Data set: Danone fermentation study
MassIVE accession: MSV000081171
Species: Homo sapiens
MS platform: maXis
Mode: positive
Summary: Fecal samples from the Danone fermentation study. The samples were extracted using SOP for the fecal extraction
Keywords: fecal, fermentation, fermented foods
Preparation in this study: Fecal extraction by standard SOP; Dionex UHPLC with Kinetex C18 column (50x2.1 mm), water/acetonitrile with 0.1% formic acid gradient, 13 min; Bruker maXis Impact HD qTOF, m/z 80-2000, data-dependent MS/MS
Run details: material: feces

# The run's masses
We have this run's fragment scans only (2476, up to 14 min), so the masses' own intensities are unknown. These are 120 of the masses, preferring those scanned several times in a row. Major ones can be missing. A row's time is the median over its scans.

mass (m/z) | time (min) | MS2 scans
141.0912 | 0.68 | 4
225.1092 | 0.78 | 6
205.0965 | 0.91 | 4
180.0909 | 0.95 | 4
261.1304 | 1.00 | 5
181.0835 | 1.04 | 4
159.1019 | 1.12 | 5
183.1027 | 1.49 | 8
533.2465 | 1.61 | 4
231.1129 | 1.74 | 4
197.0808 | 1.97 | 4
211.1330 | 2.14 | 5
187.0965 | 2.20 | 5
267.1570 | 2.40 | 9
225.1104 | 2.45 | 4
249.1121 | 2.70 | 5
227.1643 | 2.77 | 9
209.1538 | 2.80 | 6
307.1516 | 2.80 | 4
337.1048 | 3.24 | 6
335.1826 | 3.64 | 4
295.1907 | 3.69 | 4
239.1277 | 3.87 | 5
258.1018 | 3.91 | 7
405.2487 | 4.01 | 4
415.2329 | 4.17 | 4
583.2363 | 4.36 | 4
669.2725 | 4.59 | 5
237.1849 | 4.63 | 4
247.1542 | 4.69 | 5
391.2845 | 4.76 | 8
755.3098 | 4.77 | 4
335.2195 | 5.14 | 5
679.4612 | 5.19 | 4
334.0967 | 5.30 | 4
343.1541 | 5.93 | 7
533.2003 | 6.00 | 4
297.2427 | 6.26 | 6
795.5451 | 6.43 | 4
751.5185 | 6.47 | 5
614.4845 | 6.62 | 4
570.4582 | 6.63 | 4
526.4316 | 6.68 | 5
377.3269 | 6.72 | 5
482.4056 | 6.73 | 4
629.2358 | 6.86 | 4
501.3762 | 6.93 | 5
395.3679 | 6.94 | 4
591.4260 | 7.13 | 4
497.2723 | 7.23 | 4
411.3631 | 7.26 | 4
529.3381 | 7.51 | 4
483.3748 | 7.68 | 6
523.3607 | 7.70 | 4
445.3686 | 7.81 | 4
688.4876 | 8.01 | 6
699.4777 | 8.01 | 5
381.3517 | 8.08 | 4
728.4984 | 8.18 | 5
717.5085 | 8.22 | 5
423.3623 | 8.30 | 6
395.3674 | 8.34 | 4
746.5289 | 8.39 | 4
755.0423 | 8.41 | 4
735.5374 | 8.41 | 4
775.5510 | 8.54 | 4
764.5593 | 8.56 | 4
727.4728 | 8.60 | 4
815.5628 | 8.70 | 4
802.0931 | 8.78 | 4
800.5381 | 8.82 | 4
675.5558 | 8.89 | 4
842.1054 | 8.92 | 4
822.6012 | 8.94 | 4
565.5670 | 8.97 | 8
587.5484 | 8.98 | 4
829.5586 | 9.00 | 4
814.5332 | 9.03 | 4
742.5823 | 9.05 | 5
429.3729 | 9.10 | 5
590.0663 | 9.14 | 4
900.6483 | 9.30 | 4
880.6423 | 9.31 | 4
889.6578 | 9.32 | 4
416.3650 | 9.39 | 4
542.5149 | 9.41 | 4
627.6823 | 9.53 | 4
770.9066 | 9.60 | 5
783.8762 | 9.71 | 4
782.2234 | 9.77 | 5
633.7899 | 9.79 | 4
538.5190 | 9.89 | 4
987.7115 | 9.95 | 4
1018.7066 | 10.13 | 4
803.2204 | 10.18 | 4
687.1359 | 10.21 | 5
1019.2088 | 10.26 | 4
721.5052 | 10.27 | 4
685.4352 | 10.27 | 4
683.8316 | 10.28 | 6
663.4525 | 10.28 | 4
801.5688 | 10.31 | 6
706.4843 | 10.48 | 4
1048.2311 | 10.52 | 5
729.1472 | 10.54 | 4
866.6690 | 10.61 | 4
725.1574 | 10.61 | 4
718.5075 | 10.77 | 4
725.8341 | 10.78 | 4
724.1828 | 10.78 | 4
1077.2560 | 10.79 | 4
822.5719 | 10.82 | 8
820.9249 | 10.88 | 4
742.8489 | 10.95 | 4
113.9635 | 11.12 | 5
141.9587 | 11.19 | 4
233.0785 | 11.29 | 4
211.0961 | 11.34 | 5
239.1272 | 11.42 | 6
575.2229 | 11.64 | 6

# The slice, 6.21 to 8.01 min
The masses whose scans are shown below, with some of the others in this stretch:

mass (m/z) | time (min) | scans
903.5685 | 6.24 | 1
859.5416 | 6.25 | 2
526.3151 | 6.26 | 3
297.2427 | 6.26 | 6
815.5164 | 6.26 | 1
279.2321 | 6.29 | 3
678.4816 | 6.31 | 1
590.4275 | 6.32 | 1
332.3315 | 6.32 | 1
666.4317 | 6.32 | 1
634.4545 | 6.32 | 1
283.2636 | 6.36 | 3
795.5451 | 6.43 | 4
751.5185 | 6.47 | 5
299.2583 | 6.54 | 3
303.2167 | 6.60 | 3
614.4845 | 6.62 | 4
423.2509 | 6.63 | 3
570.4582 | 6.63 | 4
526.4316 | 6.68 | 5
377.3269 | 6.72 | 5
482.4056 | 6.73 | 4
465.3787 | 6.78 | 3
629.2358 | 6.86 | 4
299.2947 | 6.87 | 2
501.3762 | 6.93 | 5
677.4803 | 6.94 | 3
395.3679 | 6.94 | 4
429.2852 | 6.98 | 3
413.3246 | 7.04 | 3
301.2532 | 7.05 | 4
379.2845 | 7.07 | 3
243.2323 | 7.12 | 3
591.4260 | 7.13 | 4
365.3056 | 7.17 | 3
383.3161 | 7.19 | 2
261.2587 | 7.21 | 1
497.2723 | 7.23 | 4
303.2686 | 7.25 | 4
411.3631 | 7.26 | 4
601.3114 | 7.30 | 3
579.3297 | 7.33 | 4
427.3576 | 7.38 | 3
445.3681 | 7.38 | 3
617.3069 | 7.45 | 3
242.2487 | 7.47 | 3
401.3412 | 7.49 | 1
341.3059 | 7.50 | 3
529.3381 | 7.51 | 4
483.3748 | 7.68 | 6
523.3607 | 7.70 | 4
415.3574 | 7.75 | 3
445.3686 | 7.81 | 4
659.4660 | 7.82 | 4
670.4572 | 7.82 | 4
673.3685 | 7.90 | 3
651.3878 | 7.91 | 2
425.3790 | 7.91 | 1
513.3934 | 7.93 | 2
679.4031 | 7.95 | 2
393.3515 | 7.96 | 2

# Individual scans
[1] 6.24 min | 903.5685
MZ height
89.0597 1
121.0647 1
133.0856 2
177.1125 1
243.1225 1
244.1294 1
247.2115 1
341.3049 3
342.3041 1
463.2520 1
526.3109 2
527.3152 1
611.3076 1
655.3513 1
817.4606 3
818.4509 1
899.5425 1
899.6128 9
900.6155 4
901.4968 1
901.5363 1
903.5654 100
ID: Best ion formula, uncertain: C45H84NaO16+. Another ion of the same compound would help confirm this.

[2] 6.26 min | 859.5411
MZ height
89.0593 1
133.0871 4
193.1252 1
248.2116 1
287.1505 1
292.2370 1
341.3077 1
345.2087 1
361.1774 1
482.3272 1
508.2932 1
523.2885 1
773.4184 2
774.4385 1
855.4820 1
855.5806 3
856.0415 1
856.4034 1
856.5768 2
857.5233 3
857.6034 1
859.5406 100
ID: Best ion formula, uncertain: C43H80NaO15+. This scan alone may not settle the call.

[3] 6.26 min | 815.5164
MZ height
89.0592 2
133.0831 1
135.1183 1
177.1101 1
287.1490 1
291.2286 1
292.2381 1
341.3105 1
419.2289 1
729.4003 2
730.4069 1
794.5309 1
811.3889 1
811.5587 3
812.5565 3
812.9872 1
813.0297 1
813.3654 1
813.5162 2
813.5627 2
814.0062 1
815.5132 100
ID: Best ion formula, uncertain: C41H76NaO14+. Another ion of the same compound would help confirm this.

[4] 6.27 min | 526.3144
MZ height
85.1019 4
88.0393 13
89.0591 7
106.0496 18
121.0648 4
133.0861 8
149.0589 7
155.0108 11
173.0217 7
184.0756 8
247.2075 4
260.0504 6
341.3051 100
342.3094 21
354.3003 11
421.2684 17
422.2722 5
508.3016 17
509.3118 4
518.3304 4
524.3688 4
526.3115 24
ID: Probably LPS 18:0, C24H48NO9P, as [M+H]+.
Annotated peaks:
  85.1019 C6H13+
  88.0393 C3H6NO2+
  89.0591 C4H9O2+
  106.0496 C3H8NO3+
  121.0648 C8H9O+
  133.0861 C6H13O3+
  149.0589 C9H9O2+
  155.0108 C3H8O5P+
  173.0217 C3H10O6P+
  184.0756 C12H10NO+
  341.3051 C21H41O3+ (C3H8NO6P lost)
  354.3003 C21H40NO3+ (C3H9O6P lost)
  508.3016 C24H47NO8P+ (H2O lost)
  526.3115 C24H49NO9P+ precursor

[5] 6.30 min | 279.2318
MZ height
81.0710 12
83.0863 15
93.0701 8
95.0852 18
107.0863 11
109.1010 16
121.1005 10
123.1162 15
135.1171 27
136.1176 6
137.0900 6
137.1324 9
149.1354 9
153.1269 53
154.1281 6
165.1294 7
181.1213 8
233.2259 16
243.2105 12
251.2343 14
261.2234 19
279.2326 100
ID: The ion is C18H31O2+. This scan alone may not settle the call.
Annotated peaks:
  83.0863 C6H11+ (C12H20O2 lost)
  93.0701 C7H9+ (C11H22O2 lost)
  95.0852 C7H11+ (C11H20O2 lost)
  107.0863 C8H11+ (C10H20O2 lost)
  109.1010 C8H13+ (C10H18O2 lost)
  121.1005 C9H13+ (C9H18O2 lost)
  123.1162 C9H15+ (C9H16O2 lost)
  135.1171 C10H15+ (C8H16O2 lost)
  137.1324 C10H17+ (C8H14O2 lost)
  153.1269 C10H17O+ (C8H14O lost)
  181.1213 C11H17O2+ (C7H14 lost)
  233.2259 C17H29+ (CH2O2 lost)
  243.2105 C18H27+ (2 H2O lost)
  279.2326 C18H31O2+ precursor

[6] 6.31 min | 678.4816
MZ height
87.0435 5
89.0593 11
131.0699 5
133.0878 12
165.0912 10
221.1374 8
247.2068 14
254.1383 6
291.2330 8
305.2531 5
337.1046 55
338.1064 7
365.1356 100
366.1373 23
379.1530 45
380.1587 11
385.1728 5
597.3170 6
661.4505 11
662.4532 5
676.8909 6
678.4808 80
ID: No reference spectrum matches. Formula: undetermined. By mass alone: 89.0593 C4H9O2+, 87.0435 C4H7O2+.

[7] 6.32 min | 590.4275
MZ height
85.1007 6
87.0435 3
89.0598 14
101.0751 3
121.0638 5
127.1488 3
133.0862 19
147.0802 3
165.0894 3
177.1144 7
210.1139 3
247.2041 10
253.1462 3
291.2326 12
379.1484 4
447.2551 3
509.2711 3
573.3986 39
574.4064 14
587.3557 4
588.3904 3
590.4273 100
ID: C31H60NO9+; most likely C31H56O9 as [M+NH4]+. No structure assigned.
Annotated peaks:
  85.1007 C6H13+
  87.0435 C4H7O2+
  121.0638 C8H9O+
  127.1488 C9H19+
  147.0802 C10H11O+
  291.2326 C19H31O2+
  573.3986 C31H57O9+ (NH3 lost)
  590.4273 C31H60NO9+ precursor
Possible structures for C31H56O9 [M+NH4]+ (probability):
  CCCCCCC(C)(C)c1ccc(OCCOCCOCCOCCOCCOCCOCCOCCO)cc1: 0.19
  CCCCCCCCCc1ccc(OCCOCCOCCOCCOCCOCCOCCOCCO)cc1: 0.18
  not listed: 0.63

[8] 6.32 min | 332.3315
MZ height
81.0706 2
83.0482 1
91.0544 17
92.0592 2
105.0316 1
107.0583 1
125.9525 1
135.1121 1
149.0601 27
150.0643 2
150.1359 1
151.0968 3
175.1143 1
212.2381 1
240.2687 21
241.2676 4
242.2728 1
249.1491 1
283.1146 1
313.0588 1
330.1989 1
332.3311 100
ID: The ion is C23H42N+. Likely class: Benzene and substituted derivatives.
Annotated peaks:
  81.0706 C6H9+
  91.0544 C7H7+
  240.2687 C16H34N+ (C7H8 lost)
  332.3311 C23H42N+ precursor

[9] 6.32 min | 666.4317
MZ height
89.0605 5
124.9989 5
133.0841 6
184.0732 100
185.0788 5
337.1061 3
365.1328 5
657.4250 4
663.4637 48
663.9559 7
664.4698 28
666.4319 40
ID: Probably PC 25:1;O2, C33H64NO10P, as [M+H]+. This scan alone may not settle the call.
Annotated peaks:
  89.0605 C4H9O2+
  124.9989 C2H6O4P+
  184.0732 C5H15NO4P+
  666.4319 C33H65NO10P+ precursor

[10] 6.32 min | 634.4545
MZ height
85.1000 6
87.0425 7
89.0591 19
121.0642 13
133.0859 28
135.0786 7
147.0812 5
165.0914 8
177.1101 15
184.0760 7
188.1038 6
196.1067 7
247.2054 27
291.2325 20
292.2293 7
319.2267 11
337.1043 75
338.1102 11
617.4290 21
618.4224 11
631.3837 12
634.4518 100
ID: The ion is C33H64NO10+. This scan alone may not settle the call.
Annotated peaks:
  89.0591 C4H9O2+
  121.0642 C8H9O+
  133.0859 C6H13O3+
  147.0812 C10H11O+
  165.0914 C10H13O2+
  184.0760 C12H10NO+
  247.2054 C17H27O+
  291.2325 C19H31O2+
  319.2267 C20H31O3+
  618.4224 C32H60NO10+ (CH4 lost)
  634.4518 C33H64NO10+ precursor

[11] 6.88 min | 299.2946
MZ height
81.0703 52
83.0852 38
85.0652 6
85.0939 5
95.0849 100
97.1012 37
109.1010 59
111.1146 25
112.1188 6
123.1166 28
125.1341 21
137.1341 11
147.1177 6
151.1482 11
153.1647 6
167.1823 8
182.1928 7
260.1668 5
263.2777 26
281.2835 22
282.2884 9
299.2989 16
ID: The ion is C19H39O2+.
Annotated peaks:
  81.0703 C6H9+
  83.0852 C6H11+
  85.0652 C5H9O+
  95.0849 C7H11+
  97.1012 C7H13+
  109.1010 C8H13+
  123.1166 C9H15+
  151.1482 C11H19+
  281.2835 C19H37O+ (H2O lost)

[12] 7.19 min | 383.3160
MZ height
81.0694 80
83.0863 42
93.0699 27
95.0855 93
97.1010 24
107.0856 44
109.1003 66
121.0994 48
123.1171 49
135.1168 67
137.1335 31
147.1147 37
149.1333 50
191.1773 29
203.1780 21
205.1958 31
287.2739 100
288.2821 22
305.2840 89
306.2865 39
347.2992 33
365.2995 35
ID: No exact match. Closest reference: Avocadene 2-acetate, C=CCCCCCCCCCCCC(O)CC(CO)OC(C)=O ([M+H]+ 329.2686), shifted by +54.0470 (+C4H6). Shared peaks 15, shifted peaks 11. So [M+H]+ of C23H42O4. The scaffold is a hypothesis.
Annotated peaks:
  81.0694 C6H9+
  83.0863 C6H11+
  93.0699 C7H9+
  95.0855 C7H11+
  97.1010 C7H13+
  107.0856 C8H11+
  109.1003 C8H13+
  123.1171 C9H15+
  135.1168 C10H15+
  149.1333 C11H17+
  205.1958 C15H25+ (C8H18O4 lost)
  287.2739 C21H35+
  288.2821 C21H36+•
  305.2840 C21H37O+ (C2H6O3 lost)

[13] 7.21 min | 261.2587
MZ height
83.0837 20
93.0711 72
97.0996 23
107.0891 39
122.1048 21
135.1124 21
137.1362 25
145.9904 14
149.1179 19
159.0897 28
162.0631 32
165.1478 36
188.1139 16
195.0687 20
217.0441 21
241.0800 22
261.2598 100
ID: The ion is C19H33+. This scan alone may not settle the call.

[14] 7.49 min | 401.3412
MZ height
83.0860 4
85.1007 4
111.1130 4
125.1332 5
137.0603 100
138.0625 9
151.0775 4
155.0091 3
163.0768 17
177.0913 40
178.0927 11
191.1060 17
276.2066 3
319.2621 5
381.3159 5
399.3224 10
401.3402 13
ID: The ion is C27H45O2+. Likely class: Prenol lipids.
Annotated peaks:
  85.1007 C6H13+
  125.1332 C9H17+
  137.0603 C8H9O2+
  177.0913 C11H13O2+
  191.1060 C12H15O2+
  319.2621 C21H35O2+ (C6H10 lost)
  401.3402 C27H45O2+ precursor

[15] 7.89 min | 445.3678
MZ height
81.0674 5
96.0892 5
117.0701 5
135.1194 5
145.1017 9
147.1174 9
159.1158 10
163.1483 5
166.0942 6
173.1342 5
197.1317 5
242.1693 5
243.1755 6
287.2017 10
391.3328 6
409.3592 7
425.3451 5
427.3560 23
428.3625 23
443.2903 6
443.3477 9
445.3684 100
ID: The ion is C29H49O3+.

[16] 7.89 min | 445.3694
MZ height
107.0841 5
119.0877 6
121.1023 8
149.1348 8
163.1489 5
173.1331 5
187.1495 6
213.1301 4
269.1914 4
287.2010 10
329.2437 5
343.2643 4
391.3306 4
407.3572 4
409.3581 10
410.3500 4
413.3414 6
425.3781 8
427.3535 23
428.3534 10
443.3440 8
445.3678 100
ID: The ion is C29H49O3+. This scan alone may not settle the call.

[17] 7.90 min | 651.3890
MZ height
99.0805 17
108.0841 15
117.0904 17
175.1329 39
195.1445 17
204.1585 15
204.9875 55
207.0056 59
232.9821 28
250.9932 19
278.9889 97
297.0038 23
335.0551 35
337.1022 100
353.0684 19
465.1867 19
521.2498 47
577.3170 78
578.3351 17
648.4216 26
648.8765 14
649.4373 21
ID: Best ion formula, uncertain: C39H55O8+. This scan alone may not settle the call.

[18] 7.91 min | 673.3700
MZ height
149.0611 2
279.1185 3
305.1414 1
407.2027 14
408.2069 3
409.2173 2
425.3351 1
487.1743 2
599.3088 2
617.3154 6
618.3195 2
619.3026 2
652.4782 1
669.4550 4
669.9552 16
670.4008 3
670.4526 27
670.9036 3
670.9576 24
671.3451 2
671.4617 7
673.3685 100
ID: Best ion formula, uncertain: C39H54NaO8+. Another ion of the same compound would help confirm this.

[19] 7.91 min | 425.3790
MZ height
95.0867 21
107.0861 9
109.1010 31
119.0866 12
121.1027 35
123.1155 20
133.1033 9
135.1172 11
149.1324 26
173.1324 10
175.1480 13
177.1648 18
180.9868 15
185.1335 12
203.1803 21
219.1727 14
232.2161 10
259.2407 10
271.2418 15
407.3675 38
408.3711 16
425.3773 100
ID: The ion is C30H49O+.

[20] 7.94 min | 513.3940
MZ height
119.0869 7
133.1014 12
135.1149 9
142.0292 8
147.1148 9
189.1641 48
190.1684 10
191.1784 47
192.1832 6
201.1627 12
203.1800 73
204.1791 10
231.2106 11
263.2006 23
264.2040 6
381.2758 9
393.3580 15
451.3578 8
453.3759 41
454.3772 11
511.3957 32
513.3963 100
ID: The ion is C33H53O4+. This scan alone may not settle the call.
Annotated peaks:
  133.1014 C10H13+
  189.1641 C14H21+
  191.1784 C14H23+
  201.1627 C15H21+
  203.1800 C15H23+
  231.2106 C17H27+
  263.2006 C17H27O2+
  451.3578 C31H47O2+ (C2H6O2 lost)
  513.3963 C33H53O4+ precursor

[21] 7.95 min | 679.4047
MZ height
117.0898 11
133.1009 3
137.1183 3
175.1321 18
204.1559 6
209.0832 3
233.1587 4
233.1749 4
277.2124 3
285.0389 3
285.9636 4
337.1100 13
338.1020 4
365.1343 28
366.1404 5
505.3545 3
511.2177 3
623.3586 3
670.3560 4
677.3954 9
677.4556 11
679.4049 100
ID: Best ion formula, uncertain: C37H59O11+. This scan alone may not settle the call.

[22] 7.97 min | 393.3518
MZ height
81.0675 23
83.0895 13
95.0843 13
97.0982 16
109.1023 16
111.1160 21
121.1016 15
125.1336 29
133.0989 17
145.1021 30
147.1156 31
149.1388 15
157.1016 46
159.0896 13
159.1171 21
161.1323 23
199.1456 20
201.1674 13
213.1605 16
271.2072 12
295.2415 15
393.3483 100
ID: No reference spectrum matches. Formula: undetermined. By mass alone: 161.1323 C12H17+, 159.1171 C12H15+, 157.1016 C12H13+, 149.1388 C5H17N4O+, 121.1016 C9H13+, 111.1160 C8H15+.

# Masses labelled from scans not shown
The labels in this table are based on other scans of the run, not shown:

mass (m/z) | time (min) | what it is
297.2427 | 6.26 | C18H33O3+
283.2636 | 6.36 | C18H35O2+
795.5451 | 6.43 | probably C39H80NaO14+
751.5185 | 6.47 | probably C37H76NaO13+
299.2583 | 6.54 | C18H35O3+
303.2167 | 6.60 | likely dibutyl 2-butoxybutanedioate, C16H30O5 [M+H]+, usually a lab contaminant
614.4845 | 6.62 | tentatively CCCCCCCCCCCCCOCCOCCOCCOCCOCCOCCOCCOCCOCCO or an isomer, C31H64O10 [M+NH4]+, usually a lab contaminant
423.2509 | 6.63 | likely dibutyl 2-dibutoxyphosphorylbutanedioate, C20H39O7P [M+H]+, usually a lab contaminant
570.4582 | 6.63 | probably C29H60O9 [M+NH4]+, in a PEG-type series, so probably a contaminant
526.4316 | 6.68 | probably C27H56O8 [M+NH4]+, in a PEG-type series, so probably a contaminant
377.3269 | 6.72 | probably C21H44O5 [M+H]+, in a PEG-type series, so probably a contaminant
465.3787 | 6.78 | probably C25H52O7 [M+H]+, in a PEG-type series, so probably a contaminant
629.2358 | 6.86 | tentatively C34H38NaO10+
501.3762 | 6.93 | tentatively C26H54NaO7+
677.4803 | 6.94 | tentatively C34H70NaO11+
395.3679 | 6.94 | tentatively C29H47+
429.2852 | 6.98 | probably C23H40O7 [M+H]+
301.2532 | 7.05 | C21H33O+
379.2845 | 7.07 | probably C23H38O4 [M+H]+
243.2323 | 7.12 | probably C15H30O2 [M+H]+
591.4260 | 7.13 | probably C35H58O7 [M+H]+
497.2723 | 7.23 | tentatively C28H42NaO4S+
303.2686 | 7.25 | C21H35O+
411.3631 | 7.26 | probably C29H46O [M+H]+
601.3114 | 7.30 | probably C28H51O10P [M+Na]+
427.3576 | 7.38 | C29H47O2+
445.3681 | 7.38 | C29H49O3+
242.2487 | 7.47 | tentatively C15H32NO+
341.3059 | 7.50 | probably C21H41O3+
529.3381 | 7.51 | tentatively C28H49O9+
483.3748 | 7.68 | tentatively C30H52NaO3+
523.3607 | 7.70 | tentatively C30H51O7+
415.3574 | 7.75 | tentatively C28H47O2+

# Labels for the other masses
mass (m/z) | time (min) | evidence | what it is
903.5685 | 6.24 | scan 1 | tentatively C45H84NaO16+
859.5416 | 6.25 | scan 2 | tentatively C43H80NaO15+
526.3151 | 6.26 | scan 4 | likely LPS 18:0, C24H48NO9P [M+H]+
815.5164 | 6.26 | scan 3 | tentatively C41H76NaO14+
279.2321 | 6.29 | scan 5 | probably C18H31O2+
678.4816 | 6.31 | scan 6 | unlabelled
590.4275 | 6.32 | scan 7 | probably C31H56O9 [M+NH4]+
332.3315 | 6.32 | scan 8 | C23H42N+
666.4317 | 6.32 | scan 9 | likely PC 25:1;O2, C33H64NO10P [M+H]+
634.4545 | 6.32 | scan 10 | probably C33H64NO10+
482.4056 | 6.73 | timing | probably [M+NH4]+ of the molecule that gives 465.3787 (C25H52O7), in a PEG-type series, so probably a contaminant
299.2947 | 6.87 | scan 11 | C19H39O2+
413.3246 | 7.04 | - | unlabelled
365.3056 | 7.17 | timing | probably [M+H-H2O]+ of the molecule that gives 383.3161 (C23H42O4)
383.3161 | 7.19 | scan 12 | probably C23H42O4 [M+H]+
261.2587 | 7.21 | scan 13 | probably C19H33+
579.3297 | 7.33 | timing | probably [M+H]+ of the molecule that gives 601.3114 (C28H51O10P)
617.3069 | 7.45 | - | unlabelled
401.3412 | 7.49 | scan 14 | C27H45O2+
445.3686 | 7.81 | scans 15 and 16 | probably C29H49O3+
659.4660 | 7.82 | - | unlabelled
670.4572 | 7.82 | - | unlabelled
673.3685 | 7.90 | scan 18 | tentatively C39H54NaO8+
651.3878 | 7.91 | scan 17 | tentatively C39H55O8+
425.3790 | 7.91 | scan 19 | probably C30H49O+
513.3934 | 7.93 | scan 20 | probably C33H53O4+
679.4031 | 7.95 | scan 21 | tentatively C37H59O11+
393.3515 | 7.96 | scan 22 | unlabelled

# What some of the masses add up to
- At 6.78 min, 2 masses probably come from one molecule, C25H52O7, in a PEG-type series, so probably a contaminant: 465.3787 [M+H]+ and 482.4056 [M+NH4]+.
- At 7.19 min, 2 masses probably come from one molecule, C23H42O4: 383.3161 [M+H]+ and 365.3056 [M+H-H2O]+.
- At 7.30 min, 2 masses probably come from one molecule, C28H51O10P: 601.3114 [M+Na]+ and 579.3297 [M+H]+.